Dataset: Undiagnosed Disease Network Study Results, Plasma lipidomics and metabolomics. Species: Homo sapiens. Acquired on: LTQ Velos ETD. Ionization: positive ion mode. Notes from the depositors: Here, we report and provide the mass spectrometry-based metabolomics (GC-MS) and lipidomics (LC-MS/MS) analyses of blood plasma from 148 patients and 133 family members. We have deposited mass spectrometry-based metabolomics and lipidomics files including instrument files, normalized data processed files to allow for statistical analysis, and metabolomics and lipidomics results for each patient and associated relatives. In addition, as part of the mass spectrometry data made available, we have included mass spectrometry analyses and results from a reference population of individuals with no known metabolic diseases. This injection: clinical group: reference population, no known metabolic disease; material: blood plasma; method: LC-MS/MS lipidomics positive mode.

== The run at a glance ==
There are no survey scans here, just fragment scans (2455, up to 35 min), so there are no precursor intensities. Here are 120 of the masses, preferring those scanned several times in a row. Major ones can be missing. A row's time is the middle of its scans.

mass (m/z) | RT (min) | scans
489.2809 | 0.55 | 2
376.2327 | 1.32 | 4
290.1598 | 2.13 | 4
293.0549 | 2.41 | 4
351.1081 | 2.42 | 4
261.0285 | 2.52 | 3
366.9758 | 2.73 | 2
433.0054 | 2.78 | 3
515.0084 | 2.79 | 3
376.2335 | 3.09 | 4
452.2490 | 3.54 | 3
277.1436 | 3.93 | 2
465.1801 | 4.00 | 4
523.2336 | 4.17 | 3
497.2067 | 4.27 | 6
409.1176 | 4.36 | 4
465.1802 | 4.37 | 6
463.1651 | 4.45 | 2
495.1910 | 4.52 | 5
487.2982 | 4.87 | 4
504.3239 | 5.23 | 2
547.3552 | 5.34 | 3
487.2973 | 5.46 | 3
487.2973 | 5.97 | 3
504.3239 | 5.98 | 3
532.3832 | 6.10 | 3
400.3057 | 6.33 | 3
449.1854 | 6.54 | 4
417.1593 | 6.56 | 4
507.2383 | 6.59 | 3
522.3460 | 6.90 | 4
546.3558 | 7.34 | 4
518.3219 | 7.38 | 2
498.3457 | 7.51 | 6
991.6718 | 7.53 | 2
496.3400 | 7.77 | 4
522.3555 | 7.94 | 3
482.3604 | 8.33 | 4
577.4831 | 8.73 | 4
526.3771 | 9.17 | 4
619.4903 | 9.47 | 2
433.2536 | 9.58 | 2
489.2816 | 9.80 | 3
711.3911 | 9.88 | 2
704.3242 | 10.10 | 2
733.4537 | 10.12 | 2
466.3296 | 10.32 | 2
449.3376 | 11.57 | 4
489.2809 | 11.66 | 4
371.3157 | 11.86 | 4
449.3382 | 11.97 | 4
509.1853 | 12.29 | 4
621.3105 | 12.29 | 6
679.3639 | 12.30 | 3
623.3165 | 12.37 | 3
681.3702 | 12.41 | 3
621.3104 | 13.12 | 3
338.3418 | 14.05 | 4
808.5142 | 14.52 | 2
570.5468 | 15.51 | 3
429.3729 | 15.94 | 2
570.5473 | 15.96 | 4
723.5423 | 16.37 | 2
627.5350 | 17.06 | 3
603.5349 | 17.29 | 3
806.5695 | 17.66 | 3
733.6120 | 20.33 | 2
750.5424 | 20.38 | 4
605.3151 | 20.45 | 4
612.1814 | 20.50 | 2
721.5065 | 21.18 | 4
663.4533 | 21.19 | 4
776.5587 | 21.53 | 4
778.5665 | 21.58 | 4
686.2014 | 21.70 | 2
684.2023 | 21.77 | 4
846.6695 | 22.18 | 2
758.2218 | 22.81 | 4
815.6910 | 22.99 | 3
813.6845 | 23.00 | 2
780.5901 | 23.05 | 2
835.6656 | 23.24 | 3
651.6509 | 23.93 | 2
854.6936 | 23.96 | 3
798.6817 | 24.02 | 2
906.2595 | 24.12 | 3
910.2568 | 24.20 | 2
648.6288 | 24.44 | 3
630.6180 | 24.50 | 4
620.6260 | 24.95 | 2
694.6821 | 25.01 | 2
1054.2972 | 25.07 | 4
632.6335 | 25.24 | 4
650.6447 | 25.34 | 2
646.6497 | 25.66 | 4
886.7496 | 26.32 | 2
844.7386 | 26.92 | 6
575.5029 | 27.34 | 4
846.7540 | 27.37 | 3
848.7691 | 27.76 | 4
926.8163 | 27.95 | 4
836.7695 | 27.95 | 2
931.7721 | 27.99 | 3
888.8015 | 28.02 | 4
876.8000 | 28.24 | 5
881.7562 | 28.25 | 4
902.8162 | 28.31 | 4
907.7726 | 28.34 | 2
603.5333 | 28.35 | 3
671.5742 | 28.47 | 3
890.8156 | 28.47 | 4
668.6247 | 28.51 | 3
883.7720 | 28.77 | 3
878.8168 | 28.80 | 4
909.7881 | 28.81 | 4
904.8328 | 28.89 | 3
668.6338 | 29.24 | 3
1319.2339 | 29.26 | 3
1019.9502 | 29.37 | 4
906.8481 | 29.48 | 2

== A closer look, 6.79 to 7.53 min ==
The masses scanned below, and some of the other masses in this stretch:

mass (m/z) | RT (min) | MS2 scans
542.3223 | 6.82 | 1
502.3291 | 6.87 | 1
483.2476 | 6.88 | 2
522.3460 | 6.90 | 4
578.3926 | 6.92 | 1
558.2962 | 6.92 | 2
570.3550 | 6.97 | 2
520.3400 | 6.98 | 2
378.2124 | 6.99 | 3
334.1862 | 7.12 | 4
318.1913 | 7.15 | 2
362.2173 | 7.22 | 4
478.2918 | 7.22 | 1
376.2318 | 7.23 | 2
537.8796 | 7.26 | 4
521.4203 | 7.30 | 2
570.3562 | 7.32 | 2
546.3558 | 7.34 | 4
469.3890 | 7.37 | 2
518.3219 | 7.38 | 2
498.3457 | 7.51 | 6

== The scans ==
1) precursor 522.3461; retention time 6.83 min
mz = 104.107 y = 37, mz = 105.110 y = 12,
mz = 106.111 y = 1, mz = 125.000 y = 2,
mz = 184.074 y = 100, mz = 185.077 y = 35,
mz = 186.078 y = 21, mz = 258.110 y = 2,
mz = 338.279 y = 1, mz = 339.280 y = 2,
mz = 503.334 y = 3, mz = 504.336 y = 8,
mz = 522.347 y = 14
Probably LPC 18:2, C26H50NO7P, as [M+H]+. What was isolated is the M+2 isotope of that ion.

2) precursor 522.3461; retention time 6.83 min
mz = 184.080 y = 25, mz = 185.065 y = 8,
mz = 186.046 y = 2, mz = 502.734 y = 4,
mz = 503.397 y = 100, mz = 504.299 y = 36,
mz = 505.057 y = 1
Ion formula C26H51NO7P+; adduct and structure open. What was isolated is the M+2 isotope of that ion.

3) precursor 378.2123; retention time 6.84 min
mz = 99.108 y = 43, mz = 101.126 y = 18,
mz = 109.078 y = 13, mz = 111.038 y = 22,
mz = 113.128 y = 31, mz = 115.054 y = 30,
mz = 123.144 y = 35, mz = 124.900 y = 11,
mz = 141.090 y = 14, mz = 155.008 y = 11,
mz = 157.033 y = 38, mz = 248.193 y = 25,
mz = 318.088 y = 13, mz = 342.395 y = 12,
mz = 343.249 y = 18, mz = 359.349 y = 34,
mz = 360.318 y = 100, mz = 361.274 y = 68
Ion formula probably C17H32NO8+. A better scan would help confirm this.

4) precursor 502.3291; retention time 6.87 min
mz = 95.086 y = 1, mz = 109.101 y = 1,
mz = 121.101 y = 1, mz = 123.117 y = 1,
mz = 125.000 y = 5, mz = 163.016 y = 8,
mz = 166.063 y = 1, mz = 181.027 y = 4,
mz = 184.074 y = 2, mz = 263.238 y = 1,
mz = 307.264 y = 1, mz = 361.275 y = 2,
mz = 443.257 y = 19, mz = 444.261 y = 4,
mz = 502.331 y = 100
Probably LPC O-18:4, C26H48NO6P, as [M+H]+.
Fragment ions: 95.086 C7H11+ | 125.000 C2H6O4P+ | 163.016 C5H8O4P+ | 181.027 C5H10O5P+ | 184.074 C5H15NO4P+ | 263.238 C18H31O+ | 361.275 C23H37O3+ | 443.257 C23H40O6P+ | 502.331 C26H49NO6P+ (precursor)

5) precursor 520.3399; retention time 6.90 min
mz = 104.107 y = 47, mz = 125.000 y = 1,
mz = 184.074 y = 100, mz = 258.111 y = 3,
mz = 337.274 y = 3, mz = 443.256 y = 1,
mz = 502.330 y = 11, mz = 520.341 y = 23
Level 3: LPC 18:2 | C26H50NO7P | [M+H]+.
Fragment ions: 104.107 C5H14NO+ | 184.074 C5H15NO4P+ | 502.330 C26H49NO6P+ | 520.341 C26H51NO7P+ (precursor)

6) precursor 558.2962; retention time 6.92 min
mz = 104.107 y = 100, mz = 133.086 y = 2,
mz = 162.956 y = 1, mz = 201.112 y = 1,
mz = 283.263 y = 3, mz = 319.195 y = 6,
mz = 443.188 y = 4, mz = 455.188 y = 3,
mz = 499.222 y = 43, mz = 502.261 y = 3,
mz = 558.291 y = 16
Comes out with scan 5, and together they fit one molecule, C26H50NO7P, as [M+H]+ there and [M+K]+ here. Probably LPC 18:2, C26H50NO7P, as [M+K]+. Another ion of the same compound would help confirm this.
Fragment ions: 104.107 C5H14NO+ | 499.222 C23H41KO7P+ | 558.291 C26H50KNO7P+ (precursor)

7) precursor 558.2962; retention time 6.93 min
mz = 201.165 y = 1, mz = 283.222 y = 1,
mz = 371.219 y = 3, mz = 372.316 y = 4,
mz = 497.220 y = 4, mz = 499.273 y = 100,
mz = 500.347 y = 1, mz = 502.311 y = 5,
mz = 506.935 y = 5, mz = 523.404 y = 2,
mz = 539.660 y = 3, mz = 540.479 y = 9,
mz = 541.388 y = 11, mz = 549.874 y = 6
Elutes with scan 5, and together they fit one molecule, C26H50NO7P, as [M+H]+ there and [M+K]+ here. So this ion is probably C26H50KNO7P+.

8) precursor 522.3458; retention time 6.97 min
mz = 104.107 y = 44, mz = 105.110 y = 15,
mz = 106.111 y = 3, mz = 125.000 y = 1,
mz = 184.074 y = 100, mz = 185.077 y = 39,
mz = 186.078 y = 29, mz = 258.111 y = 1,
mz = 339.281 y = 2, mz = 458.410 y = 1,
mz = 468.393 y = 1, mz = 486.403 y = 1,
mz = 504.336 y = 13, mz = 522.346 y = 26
Losses from the precursor: H2O to 504.336. Low-mass fragments fit 104.107 C5H14NO+.

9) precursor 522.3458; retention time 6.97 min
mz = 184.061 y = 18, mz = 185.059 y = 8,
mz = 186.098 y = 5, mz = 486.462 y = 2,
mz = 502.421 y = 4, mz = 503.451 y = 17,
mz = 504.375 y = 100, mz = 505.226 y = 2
Ion formula probably C26H51NO7P+. What was isolated is the M+2 isotope of that ion.

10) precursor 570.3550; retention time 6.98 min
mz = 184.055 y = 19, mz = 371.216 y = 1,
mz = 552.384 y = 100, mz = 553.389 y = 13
Ion formula C30H53NO7P+; adduct and structure open. A better scan would help confirm this. Some main peaks are unassigned, so the spectrum may be mixed.

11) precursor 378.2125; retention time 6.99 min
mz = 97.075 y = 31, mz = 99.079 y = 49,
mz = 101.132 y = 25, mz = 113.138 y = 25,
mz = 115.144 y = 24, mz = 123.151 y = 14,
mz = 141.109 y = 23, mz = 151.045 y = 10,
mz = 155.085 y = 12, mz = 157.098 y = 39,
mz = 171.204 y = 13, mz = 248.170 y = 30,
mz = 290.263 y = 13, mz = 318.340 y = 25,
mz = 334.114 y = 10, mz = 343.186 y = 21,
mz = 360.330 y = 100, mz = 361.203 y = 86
Ion formula probably C17H32NO8+. A better scan would help confirm this.

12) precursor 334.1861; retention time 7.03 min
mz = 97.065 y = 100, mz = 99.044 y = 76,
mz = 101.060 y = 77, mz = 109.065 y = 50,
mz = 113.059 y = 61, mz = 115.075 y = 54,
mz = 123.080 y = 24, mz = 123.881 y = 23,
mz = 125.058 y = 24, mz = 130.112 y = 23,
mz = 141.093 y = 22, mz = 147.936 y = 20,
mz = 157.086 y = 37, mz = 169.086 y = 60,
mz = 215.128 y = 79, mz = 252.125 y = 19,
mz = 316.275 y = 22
C15H28NO7+; most likely C15H24O7 as [M+NH4]+. No structure assigned. A better scan would help confirm this.
Fragment ions: 97.065 C6H9O+ | 99.044 C5H7O2+ | 101.060 C5H9O2+ | 109.065 C7H9O+ | 113.059 C6H9O2+ | 115.075 C6H11O2+ | 123.080 C8H11O+ | 157.086 C8H13O3+ | 169.086 C9H13O3+ | 215.128 C11H19O4+

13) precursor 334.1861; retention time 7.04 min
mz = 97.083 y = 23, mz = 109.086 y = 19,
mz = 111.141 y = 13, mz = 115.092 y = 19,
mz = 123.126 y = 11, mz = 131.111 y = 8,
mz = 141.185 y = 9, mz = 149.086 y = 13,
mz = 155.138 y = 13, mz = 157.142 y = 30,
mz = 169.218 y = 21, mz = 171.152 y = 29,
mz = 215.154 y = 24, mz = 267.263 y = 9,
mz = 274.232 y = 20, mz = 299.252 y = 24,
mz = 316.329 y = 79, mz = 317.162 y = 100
Ion formula C15H28NO7+; adduct and structure open. A better scan would help confirm this.

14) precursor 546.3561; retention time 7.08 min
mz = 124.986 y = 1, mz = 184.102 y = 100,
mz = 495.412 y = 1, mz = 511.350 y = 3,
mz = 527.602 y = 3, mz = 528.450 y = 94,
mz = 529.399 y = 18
Ion formula probably C28H53NO7P+. A better scan would help confirm this.

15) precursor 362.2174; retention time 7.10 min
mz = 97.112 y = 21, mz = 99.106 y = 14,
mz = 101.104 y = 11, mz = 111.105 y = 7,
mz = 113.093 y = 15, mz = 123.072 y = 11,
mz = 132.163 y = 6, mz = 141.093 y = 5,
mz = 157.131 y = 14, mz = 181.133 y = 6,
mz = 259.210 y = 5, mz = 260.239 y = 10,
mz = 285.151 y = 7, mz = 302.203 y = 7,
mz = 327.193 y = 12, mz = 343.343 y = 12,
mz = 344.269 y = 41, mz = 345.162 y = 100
Ion formula C17H32NO7+; adduct and structure open. A better scan would help confirm this.

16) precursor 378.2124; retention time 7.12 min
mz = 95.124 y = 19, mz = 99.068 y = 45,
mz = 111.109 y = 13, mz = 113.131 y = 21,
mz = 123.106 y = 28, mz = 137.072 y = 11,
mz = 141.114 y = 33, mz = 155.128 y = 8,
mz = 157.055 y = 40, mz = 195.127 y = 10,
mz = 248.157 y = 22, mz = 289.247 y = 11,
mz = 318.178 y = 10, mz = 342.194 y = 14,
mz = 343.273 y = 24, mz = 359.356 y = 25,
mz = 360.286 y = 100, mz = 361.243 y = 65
Ion formula probably C17H32NO8+. A better scan would help confirm this.

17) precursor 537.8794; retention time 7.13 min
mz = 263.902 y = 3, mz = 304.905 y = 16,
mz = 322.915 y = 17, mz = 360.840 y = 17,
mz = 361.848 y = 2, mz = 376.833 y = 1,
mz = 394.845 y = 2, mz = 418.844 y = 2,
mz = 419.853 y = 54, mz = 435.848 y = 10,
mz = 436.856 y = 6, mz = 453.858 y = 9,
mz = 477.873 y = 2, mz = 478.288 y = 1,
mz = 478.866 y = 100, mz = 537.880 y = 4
Reads as inorganic or metal-containing ion.

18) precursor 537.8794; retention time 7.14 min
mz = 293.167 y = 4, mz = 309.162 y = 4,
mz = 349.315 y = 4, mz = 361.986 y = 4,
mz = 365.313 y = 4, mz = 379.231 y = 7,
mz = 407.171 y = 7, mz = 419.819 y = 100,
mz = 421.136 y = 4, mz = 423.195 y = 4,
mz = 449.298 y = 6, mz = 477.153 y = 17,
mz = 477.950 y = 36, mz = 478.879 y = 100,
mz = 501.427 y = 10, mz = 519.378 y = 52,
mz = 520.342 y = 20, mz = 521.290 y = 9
Reads as inorganic or metal-containing ion. A better scan would help confirm this.

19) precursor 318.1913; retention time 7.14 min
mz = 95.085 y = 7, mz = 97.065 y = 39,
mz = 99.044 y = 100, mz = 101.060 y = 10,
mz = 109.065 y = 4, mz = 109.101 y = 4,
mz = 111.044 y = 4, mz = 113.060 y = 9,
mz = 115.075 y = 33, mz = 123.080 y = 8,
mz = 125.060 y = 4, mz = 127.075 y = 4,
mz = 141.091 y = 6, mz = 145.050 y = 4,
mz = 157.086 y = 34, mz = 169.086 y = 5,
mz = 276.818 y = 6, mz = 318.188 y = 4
C15H28NO6+; most likely C15H24O6 as [M+NH4]+. No structure assigned.
Fragment ions: 95.085 C7H11+ | 97.065 C6H9O+ | 99.044 C5H7O2+ | 101.060 C5H9O2+ | 113.060 C6H9O2+ | 115.075 C6H11O2+ | 123.080 C8H11O+ | 125.060 C7H9O2+ | 141.091 C8H13O2+ | 145.050 C6H9O4+ | 157.086 C8H13O3+ | 169.086 C9H13O3+
Ranked candidates for C15H24O6 [M+NH4]+: CC=COC1C(C2COC(C)(C)O2)OC2OC(C)(C)OC21: 11% | not listed: 89%

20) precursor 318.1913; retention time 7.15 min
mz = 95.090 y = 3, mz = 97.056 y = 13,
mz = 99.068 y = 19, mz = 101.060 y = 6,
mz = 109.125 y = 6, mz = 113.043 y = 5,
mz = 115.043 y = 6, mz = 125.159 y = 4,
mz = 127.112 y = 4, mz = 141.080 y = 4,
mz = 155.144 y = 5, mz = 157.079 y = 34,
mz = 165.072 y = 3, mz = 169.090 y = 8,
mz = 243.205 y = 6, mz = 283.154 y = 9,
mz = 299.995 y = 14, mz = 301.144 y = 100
Ion formula C15H28NO6+; adduct and structure open. A better scan would help confirm this. Some main peaks are unassigned, so the spectrum may be mixed.

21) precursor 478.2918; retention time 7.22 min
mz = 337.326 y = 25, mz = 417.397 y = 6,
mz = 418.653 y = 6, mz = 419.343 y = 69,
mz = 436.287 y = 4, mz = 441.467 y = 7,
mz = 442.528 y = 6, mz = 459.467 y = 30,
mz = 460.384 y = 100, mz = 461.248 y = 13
Ion formula C23H45NO7P+; adduct and structure open. A better scan would help confirm this.

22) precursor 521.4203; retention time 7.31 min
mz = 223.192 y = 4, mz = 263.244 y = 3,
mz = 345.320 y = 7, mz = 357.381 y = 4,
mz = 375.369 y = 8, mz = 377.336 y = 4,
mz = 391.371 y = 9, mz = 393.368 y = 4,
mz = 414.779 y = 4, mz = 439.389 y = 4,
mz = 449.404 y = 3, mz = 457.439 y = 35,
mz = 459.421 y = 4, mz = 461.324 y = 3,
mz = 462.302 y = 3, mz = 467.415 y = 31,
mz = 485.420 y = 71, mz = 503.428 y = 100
Ion formula probably C32H57O5+. A better scan would help confirm this.

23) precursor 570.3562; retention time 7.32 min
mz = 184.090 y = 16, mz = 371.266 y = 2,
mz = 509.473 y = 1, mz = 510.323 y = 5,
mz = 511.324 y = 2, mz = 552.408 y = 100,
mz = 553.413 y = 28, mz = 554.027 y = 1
Ion formula probably C30H53NO7P+. A better scan would help confirm this. Some main peaks are unassigned, so the spectrum may be mixed.

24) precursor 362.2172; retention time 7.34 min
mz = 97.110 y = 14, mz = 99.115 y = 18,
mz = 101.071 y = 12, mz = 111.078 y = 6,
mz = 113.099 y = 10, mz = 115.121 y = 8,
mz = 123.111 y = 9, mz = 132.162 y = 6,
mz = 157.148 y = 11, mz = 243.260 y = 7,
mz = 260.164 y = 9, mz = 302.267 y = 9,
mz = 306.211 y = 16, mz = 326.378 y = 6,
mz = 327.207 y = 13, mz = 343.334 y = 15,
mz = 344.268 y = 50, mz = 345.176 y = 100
Ion formula probably C17H32NO7+. A better scan would help confirm this.

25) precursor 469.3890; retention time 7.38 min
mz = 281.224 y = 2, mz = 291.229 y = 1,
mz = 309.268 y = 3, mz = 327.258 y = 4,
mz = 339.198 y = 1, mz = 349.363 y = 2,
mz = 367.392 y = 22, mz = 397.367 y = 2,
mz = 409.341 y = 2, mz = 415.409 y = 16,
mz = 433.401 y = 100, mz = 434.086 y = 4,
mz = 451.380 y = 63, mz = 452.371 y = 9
Ion formula probably C28H53O5+. A better scan would help confirm this. Some main peaks are unassigned, so the spectrum may be mixed.

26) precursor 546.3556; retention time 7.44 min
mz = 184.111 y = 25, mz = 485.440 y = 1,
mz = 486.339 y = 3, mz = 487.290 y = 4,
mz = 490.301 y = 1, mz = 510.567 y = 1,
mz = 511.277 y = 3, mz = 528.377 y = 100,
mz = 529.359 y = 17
Ion formula probably C28H53NO7P+. A better scan would help confirm this. Some main peaks are unassigned, so the spectrum may be mixed.

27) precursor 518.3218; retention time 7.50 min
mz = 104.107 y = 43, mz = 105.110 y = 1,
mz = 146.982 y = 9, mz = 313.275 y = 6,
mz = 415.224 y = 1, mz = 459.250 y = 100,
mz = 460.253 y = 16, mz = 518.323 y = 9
Probably LPC 16:0, C24H50NO7P, as [M+Na]+.
Fragment ions: 104.107 C5H14NO+ | 146.982 C2H5NaO4P+ | 313.275 C19H37O3+ | 459.250 C21H41NaO7P+ | 518.323 C24H50NNaO7P+ (precursor)

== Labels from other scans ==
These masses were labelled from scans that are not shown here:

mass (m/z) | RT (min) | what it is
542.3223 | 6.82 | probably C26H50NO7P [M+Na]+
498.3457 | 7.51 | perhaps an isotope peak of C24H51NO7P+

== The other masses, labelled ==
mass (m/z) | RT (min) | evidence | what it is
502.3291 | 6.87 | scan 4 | likely LPC O-18:4, C26H48NO6P [M+H]+
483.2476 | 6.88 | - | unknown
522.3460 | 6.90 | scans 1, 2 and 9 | perhaps an isotope peak of C26H51NO7P+
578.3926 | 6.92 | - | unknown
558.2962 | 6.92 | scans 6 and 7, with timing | probably [M+K]+ of the molecule that gives 520.3400 (LPC 18:2)
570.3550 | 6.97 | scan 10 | probably C30H53NO7P+ (the spectrum may be mixed)
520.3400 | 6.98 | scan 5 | LPC 18:2, C26H50NO7P [M+H]+
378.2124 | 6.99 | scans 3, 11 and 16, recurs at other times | tentatively C17H32NO8+ (perhaps background, or a peak's tail)
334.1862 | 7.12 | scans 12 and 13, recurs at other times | probably C15H24O7 [M+NH4]+ (perhaps background, or a peak's tail)
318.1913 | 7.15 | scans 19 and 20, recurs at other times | probably C15H24O6 [M+NH4]+ (perhaps background, or a peak's tail)
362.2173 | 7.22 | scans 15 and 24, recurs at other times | probably C17H32NO7+ (perhaps background, or a peak's tail)
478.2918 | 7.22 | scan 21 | probably C23H45NO7P+
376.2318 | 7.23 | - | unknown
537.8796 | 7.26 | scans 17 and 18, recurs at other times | probably an inorganic or metal-containing ion (perhaps background, or a peak's tail)
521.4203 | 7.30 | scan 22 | tentatively C32H57O5+
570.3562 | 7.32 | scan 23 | tentatively C30H53NO7P+ (the spectrum may be mixed)
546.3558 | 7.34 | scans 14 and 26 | tentatively C28H53NO7P+
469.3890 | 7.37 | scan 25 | tentatively C28H53O5+ (the spectrum may be mixed)
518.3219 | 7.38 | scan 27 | likely LPC 16:0, C24H50NO7P [M+Na]+

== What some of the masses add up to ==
- At 6.98 min, 2 masses probably come from one molecule, LPC 18:2 (C26H50NO7P): 520.3400 [M+H]+ and 558.2962 [M+K]+.